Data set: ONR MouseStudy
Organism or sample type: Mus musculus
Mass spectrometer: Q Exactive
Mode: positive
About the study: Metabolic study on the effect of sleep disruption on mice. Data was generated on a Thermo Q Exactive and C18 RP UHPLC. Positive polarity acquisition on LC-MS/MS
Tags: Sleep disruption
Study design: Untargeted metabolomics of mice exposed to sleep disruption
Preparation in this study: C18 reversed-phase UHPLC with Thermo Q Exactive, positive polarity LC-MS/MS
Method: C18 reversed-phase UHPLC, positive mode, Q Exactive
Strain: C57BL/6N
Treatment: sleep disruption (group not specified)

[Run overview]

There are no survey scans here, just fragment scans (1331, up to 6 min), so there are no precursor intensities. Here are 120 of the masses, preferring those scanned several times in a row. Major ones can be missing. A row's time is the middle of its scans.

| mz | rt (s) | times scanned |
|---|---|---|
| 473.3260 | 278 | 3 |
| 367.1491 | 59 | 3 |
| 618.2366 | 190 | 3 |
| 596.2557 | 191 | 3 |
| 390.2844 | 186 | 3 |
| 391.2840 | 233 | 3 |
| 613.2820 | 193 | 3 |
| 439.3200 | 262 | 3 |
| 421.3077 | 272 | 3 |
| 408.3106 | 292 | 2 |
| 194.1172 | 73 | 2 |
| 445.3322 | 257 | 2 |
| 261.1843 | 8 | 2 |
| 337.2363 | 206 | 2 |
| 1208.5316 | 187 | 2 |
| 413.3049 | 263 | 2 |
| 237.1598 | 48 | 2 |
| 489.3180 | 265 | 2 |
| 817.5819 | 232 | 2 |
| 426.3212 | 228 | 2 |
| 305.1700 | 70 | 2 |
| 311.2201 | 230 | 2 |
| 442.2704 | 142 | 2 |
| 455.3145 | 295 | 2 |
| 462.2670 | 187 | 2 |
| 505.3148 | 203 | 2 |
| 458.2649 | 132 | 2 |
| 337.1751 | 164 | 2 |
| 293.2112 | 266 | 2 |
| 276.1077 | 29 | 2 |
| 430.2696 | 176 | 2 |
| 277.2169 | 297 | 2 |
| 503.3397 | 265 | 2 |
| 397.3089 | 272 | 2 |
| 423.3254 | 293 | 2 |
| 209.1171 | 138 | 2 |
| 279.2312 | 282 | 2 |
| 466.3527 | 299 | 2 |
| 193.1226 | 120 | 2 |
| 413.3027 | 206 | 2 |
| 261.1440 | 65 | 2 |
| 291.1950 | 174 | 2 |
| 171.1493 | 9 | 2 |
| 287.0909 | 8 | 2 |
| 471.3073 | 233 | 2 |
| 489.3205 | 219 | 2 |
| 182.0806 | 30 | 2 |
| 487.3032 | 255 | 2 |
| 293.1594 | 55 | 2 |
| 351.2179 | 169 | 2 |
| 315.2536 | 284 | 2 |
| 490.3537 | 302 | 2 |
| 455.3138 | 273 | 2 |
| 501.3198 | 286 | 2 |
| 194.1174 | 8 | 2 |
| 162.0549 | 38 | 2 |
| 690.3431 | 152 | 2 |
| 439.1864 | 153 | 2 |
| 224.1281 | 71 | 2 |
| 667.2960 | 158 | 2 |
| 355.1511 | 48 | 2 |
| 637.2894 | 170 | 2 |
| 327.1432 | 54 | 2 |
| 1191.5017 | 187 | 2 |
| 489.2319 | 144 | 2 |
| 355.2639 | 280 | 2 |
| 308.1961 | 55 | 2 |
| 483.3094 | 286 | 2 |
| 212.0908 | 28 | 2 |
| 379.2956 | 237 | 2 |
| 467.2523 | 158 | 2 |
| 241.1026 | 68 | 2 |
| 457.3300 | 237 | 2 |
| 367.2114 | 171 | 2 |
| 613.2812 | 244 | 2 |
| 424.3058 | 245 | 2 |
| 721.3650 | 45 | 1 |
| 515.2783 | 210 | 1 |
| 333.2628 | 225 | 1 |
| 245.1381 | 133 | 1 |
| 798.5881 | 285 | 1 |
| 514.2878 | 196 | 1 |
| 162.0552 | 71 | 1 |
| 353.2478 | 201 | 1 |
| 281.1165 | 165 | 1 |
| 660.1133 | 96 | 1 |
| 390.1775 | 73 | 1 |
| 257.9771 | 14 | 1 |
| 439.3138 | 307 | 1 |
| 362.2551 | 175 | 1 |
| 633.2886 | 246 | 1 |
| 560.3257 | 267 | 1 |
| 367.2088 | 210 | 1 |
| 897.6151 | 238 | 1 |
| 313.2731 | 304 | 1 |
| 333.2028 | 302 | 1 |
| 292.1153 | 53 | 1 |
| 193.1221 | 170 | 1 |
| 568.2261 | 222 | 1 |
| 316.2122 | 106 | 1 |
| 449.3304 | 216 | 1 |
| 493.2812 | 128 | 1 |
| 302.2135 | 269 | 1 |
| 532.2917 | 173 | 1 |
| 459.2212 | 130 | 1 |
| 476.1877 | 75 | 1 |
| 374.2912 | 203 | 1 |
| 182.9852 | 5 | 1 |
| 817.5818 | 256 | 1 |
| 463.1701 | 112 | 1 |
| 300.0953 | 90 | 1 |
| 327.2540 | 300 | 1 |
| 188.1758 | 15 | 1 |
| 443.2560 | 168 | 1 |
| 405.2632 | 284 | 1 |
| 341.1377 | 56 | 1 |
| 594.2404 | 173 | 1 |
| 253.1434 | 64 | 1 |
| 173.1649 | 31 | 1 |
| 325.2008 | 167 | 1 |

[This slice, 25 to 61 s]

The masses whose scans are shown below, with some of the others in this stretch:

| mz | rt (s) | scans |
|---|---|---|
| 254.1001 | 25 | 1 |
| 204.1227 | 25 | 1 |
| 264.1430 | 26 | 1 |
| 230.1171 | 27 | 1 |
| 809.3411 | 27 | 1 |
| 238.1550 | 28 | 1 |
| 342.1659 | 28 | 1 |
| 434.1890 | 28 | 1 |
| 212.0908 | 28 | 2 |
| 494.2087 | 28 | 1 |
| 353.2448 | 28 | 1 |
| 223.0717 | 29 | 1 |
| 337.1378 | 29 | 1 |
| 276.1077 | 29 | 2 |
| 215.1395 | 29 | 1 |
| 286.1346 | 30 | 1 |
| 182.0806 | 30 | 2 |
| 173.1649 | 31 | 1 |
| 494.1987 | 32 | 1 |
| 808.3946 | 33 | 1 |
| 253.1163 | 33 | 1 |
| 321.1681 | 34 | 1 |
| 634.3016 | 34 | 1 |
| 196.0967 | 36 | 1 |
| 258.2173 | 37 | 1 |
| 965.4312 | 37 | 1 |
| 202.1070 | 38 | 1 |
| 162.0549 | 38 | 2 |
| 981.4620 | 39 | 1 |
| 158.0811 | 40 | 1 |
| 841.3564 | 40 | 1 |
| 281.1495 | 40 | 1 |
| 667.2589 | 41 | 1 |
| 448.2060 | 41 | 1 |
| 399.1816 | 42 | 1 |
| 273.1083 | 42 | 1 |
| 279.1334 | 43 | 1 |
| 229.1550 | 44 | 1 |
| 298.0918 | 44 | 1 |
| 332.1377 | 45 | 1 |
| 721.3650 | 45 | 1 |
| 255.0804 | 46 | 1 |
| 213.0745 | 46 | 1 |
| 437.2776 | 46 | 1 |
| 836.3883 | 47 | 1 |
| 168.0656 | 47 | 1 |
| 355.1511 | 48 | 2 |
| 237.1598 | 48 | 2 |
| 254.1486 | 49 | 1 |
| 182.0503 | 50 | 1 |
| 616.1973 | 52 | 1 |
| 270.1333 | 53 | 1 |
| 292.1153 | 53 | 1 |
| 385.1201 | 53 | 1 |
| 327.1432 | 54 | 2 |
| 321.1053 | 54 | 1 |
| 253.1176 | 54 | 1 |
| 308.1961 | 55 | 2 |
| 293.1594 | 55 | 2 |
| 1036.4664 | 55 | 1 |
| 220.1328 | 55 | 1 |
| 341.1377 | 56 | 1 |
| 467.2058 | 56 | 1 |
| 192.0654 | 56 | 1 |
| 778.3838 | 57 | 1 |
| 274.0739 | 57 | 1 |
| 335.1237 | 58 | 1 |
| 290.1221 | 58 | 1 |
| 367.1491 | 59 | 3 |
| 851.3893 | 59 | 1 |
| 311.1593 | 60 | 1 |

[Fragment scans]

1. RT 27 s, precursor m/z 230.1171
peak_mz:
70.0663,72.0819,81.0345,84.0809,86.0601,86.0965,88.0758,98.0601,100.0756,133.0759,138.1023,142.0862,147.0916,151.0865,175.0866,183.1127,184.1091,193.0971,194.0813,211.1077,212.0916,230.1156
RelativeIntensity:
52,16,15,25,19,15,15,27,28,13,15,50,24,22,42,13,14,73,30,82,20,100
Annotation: Ion formula probably C14H16NO2+. This spectrum alone may not be enough to confirm it.

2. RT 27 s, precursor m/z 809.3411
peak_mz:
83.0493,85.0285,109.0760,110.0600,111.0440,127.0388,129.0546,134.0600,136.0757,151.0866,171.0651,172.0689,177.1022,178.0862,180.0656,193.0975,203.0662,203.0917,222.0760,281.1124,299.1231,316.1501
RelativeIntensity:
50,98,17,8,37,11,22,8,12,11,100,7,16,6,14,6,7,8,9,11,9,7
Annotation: Fragments with one fitting formula: 109.0760 C6H9N2+, 85.0285 C4H5O2+. No formula scored well. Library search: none.

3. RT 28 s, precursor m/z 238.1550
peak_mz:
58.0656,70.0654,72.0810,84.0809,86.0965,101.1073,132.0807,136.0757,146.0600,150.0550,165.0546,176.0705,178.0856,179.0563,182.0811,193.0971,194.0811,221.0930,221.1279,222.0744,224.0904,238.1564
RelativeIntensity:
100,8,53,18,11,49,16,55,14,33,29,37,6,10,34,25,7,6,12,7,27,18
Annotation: Neutral losses: NH3 to 221.1279, C2H7N to 193.0971. Likely formula C12H19N3O2 ([M+H]+, ion C12H20N3O2+). (p = 0.89)

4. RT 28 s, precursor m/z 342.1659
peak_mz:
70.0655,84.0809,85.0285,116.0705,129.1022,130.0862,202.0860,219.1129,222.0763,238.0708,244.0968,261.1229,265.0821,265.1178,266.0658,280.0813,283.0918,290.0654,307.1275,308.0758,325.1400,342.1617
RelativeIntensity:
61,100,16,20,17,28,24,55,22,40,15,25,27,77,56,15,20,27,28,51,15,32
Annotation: Likely metal adduct ion. (p = 0.58)

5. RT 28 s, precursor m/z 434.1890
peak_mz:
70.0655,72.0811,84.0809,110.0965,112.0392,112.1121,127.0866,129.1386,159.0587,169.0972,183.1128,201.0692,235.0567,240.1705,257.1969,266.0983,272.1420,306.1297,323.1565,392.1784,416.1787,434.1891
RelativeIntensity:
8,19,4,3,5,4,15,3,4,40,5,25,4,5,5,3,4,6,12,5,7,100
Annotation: Neutral losses: H2O to 416.1787, C2H2O to 392.1784. Likely formula C17H31N5O4S2 ([M+H]+, ion C17H32N5O4S2+). (p = 0.87)

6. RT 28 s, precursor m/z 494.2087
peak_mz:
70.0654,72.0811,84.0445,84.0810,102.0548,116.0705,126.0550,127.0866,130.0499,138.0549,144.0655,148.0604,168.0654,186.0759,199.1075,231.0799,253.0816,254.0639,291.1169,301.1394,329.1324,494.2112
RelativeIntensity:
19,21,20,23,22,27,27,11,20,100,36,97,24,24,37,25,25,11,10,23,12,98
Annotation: Fragments with one fitting formula: 144.0655 C6H10NO3+, 116.0705 C5H10NO2+, 102.0548 C4H8NO2+, 84.0810 C5H10N+, 72.0811 C4H10N+. No formula scored well. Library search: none.

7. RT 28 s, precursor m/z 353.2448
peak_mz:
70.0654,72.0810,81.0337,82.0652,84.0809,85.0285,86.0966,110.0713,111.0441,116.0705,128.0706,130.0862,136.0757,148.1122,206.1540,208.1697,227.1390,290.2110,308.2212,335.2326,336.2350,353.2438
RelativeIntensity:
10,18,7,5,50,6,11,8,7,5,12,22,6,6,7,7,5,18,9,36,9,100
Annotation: Likely formula C19H32N2O4 ([M+H]+, ion C19H33N2O4+). (p = 0.80)

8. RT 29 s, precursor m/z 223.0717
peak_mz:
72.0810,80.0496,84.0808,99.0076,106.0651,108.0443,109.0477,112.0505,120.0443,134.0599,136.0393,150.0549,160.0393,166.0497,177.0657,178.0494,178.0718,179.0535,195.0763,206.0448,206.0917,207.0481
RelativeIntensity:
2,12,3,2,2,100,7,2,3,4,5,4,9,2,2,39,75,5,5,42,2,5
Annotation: Neutral losses: NH3 to 206.0448, CH3NO to 178.0494. Likely formula C10H10N2O4 ([M+H]+, ion C10H11N2O4+). (p = 0.70)

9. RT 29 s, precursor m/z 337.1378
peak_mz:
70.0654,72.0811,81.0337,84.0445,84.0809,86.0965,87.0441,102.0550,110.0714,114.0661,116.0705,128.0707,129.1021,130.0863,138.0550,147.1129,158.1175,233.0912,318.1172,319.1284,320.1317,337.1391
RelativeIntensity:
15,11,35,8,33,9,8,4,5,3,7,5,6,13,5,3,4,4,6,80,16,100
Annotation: Neutral losses: H2O to 319.1284. Ion formula probably C16H21N2O6+. (p = 0.78)

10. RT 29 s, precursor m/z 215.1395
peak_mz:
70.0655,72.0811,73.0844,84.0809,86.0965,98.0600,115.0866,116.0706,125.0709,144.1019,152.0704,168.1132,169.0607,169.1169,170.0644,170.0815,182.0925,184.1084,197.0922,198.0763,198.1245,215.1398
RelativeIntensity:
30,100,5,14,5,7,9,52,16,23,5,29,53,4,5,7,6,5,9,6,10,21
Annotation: Likely formula C10H18N2O3 ([M+H]+, ion C10H19N2O3+). (p = 0.89)

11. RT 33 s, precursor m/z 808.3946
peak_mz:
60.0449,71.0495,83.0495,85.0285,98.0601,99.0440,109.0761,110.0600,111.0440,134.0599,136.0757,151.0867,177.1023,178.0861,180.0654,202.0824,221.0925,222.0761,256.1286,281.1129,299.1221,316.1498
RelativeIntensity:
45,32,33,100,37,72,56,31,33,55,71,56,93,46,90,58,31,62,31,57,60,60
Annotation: Fragments with one fitting formula: 109.0761 C6H9N2+, 85.0285 C4H5O2+, 83.0495 C5H7O+, 71.0495 C4H7O+, 60.0449 C2H6NO+. No formula scored well. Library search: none.

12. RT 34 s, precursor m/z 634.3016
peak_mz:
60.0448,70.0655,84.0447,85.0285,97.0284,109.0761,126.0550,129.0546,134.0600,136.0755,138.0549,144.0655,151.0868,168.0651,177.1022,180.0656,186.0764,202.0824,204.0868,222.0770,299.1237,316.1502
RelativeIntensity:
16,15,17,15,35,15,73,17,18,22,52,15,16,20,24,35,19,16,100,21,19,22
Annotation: Fragments with one fitting formula: 144.0655 C6H10NO3+, 85.0285 C4H5O2+, 84.0447 C4H6NO+, 70.0655 C4H8N+, 60.0448 C2H6NO+. No formula scored well. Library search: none.

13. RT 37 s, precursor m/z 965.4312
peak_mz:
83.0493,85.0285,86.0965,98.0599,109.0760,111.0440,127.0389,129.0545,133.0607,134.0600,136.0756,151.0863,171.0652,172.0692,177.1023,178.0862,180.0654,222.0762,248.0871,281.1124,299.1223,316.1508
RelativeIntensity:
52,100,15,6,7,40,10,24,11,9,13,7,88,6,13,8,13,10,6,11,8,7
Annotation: Fragments with one fitting formula: 109.0760 C6H9N2+, 86.0965 C5H12N+, 85.0285 C4H5O2+. No formula scored well. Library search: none.

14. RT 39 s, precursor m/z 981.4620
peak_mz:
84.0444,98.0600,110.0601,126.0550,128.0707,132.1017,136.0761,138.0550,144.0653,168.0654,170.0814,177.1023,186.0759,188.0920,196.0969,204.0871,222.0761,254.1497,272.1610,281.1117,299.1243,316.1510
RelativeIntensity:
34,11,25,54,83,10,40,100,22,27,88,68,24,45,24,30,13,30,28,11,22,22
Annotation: Ion formula probably C40H69N8O20+. This ion alone may not settle the call. (p = 0.54)

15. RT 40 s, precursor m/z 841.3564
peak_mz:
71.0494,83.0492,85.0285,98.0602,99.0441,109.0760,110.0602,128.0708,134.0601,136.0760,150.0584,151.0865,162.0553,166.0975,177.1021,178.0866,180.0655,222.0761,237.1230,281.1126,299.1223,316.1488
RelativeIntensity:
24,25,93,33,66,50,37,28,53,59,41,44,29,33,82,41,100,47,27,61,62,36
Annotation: Fragments with one fitting formula: 109.0760 C6H9N2+, 85.0285 C4H5O2+. No formula scored well. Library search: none.

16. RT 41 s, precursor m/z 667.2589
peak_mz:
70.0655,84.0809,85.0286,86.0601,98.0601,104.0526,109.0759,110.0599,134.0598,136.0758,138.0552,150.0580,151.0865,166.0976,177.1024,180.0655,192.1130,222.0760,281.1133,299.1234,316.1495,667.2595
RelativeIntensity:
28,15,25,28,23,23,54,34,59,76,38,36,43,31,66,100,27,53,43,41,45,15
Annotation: Fragments with one fitting formula: 109.0759 C6H9N2+, 86.0601 C4H8NO+, 85.0286 C4H5O2+, 84.0809 C5H10N+, 70.0655 C4H8N+. No formula scored well. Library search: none.

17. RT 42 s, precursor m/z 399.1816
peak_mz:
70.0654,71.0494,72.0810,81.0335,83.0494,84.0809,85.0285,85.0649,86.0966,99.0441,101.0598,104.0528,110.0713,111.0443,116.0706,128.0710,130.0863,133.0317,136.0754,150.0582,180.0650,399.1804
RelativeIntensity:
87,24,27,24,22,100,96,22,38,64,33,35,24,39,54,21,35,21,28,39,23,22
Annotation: Fragments with one fitting formula: 116.0706 C5H10NO2+, 86.0966 C5H12N+, 85.0285 C4H5O2+, 84.0809 C5H10N+, 70.0654 C4H8N+. No formula scored well. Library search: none.

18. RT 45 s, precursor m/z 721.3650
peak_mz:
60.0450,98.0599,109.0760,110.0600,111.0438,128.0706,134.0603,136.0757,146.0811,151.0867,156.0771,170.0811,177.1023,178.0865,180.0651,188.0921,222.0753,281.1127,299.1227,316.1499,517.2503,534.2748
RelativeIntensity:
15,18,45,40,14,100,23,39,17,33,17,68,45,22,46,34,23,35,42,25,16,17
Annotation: Fragments with one fitting formula: 146.0811 C6H12NO3+, 109.0760 C6H9N2+, 60.0450 C2H6NO+. No formula scored well. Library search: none.

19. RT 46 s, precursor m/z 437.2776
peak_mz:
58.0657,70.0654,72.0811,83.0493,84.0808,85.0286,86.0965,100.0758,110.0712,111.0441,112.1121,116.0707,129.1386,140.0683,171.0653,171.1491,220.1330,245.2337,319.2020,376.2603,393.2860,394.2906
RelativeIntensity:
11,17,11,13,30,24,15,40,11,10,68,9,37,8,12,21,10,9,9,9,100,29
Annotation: Fragments with one fitting formula: 129.1386 C7H17N2+, 112.1121 C7H14N+, 85.0286 C4H5O2+, 84.0808 C5H10N+, 70.0654 C4H8N+. No formula scored well. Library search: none.

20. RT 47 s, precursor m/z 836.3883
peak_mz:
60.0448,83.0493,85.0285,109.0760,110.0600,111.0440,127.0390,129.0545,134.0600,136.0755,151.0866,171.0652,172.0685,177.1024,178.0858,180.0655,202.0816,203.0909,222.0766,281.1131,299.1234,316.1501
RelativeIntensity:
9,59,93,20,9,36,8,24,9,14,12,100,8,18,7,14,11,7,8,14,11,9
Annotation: Fragments with one fitting formula: 109.0760 C6H9N2+, 85.0285 C4H5O2+, 60.0448 C2H6NO+. No formula scored well. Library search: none.

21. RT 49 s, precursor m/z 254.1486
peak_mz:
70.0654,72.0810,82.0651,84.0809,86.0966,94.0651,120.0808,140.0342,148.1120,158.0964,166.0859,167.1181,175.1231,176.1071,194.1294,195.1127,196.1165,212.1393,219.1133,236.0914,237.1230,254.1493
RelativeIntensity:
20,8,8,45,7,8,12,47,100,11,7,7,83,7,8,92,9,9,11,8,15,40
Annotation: Neutral losses: NH3 to 237.1230. Ion formula probably C12H20N3O3+. (p = 0.72)

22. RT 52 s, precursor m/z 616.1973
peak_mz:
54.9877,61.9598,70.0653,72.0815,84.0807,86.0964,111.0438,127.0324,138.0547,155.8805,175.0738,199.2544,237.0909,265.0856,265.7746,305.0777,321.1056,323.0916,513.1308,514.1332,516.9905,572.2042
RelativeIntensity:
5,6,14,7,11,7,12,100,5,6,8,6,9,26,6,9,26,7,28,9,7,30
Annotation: Fragments with one fitting formula: 86.0964 C5H12N+, 84.0807 C5H10N+, 72.0815 C4H10N+, 70.0653 C4H8N+. No formula scored well. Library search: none.

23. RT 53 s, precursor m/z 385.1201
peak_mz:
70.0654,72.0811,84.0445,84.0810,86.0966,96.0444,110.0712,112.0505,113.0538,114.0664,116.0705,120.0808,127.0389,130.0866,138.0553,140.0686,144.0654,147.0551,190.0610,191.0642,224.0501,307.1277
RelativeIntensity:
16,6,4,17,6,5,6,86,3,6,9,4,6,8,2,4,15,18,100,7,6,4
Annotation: Fragments with one fitting formula: 144.0654 C6H10NO3+, 130.0866 C6H12NO2+, 116.0705 C5H10NO2+, 84.0810 C5H10N+, 70.0654 C4H8N+. No formula scored well. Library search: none.

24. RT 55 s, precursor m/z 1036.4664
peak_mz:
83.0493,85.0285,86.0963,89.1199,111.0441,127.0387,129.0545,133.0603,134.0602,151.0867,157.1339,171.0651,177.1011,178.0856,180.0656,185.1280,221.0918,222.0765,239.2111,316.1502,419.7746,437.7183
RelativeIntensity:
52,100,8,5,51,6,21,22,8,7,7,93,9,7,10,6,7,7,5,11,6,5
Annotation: Fragments with one fitting formula: 86.0963 C5H12N+, 85.0285 C4H5O2+. No formula scored well. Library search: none.

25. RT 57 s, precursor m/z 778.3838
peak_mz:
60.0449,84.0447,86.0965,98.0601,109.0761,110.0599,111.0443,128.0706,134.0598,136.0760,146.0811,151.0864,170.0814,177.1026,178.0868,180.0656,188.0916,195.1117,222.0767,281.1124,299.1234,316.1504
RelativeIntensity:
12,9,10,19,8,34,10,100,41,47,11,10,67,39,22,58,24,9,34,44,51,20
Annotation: Fragments with one fitting formula: 146.0811 C6H12NO3+, 109.0761 C6H9N2+, 86.0965 C5H12N+, 84.0447 C4H6NO+, 60.0449 C2H6NO+. No formula scored well. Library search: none.

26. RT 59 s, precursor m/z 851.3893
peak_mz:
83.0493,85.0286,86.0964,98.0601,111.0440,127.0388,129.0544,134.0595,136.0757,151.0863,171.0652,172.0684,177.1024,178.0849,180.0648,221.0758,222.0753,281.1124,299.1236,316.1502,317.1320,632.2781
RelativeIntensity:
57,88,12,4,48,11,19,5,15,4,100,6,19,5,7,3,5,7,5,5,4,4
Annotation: Fragments with one fitting formula: 86.0964 C5H12N+, 85.0286 C4H5O2+. No formula scored well. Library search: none.

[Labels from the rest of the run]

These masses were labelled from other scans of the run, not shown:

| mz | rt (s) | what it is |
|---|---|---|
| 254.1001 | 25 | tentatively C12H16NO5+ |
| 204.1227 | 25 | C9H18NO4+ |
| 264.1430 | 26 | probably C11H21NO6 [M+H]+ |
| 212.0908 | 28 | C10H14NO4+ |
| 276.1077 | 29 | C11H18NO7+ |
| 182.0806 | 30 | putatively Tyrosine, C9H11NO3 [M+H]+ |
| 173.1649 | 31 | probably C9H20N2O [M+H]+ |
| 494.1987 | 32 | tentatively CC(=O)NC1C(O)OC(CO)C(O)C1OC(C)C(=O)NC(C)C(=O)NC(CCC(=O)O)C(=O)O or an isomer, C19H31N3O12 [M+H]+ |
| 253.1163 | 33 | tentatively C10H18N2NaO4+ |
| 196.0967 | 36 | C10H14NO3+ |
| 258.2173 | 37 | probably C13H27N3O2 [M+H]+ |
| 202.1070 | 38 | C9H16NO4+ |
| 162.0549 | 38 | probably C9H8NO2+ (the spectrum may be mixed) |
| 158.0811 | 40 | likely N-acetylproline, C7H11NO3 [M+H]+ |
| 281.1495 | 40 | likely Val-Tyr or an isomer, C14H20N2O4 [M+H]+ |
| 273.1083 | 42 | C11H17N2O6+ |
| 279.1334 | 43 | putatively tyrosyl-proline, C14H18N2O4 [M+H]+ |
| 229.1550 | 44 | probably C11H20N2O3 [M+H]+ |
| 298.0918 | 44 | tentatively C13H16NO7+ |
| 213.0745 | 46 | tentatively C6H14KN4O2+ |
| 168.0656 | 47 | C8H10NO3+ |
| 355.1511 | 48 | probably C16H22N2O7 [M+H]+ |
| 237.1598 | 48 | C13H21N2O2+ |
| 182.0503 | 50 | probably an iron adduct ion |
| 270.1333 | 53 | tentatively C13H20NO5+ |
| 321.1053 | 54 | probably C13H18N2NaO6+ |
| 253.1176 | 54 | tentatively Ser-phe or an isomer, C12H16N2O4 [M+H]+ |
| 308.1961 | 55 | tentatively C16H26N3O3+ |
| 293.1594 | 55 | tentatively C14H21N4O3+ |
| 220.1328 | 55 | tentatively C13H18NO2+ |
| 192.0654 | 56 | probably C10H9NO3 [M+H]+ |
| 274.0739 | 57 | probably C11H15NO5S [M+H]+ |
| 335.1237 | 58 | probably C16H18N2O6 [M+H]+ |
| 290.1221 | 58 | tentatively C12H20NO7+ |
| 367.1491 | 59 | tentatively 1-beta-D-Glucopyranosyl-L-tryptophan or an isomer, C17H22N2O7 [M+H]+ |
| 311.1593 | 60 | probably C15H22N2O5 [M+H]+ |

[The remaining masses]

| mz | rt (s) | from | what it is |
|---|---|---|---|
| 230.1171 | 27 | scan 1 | tentatively C14H16NO2+ |
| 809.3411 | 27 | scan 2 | unlabelled |
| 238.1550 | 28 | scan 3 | probably C12H19N3O2 [M+H]+ |
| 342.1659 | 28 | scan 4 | probably a metal adduct ion |
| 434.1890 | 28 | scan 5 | probably C17H31N5O4S2 [M+H]+ |
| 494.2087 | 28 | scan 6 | unlabelled |
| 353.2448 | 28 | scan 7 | probably C19H32N2O4 [M+H]+ |
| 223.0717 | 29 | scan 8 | probably C10H10N2O4 [M+H]+ |
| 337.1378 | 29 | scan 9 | tentatively C16H21N2O6+ |
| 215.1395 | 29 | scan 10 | probably C10H18N2O3 [M+H]+ |
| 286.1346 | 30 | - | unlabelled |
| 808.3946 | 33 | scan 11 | unlabelled |
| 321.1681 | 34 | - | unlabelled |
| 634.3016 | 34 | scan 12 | unlabelled |
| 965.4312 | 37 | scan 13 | unlabelled |
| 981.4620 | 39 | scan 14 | tentatively C40H69N8O20+ |
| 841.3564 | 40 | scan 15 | unlabelled |
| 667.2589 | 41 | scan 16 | unlabelled |
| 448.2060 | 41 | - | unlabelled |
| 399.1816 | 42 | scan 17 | unlabelled |
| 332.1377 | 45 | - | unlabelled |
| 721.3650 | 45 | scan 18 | unlabelled |
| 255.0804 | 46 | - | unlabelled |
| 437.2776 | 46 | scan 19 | unlabelled |
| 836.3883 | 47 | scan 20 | unlabelled |
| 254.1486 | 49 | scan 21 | tentatively C12H20N3O3+ |
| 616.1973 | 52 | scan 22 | unlabelled |
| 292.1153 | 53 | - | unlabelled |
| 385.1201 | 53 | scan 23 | unlabelled |
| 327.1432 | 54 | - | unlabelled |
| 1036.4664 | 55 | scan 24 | unlabelled |
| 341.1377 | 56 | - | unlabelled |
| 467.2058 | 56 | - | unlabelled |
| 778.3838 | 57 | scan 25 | unlabelled |
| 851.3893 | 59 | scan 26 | unlabelled |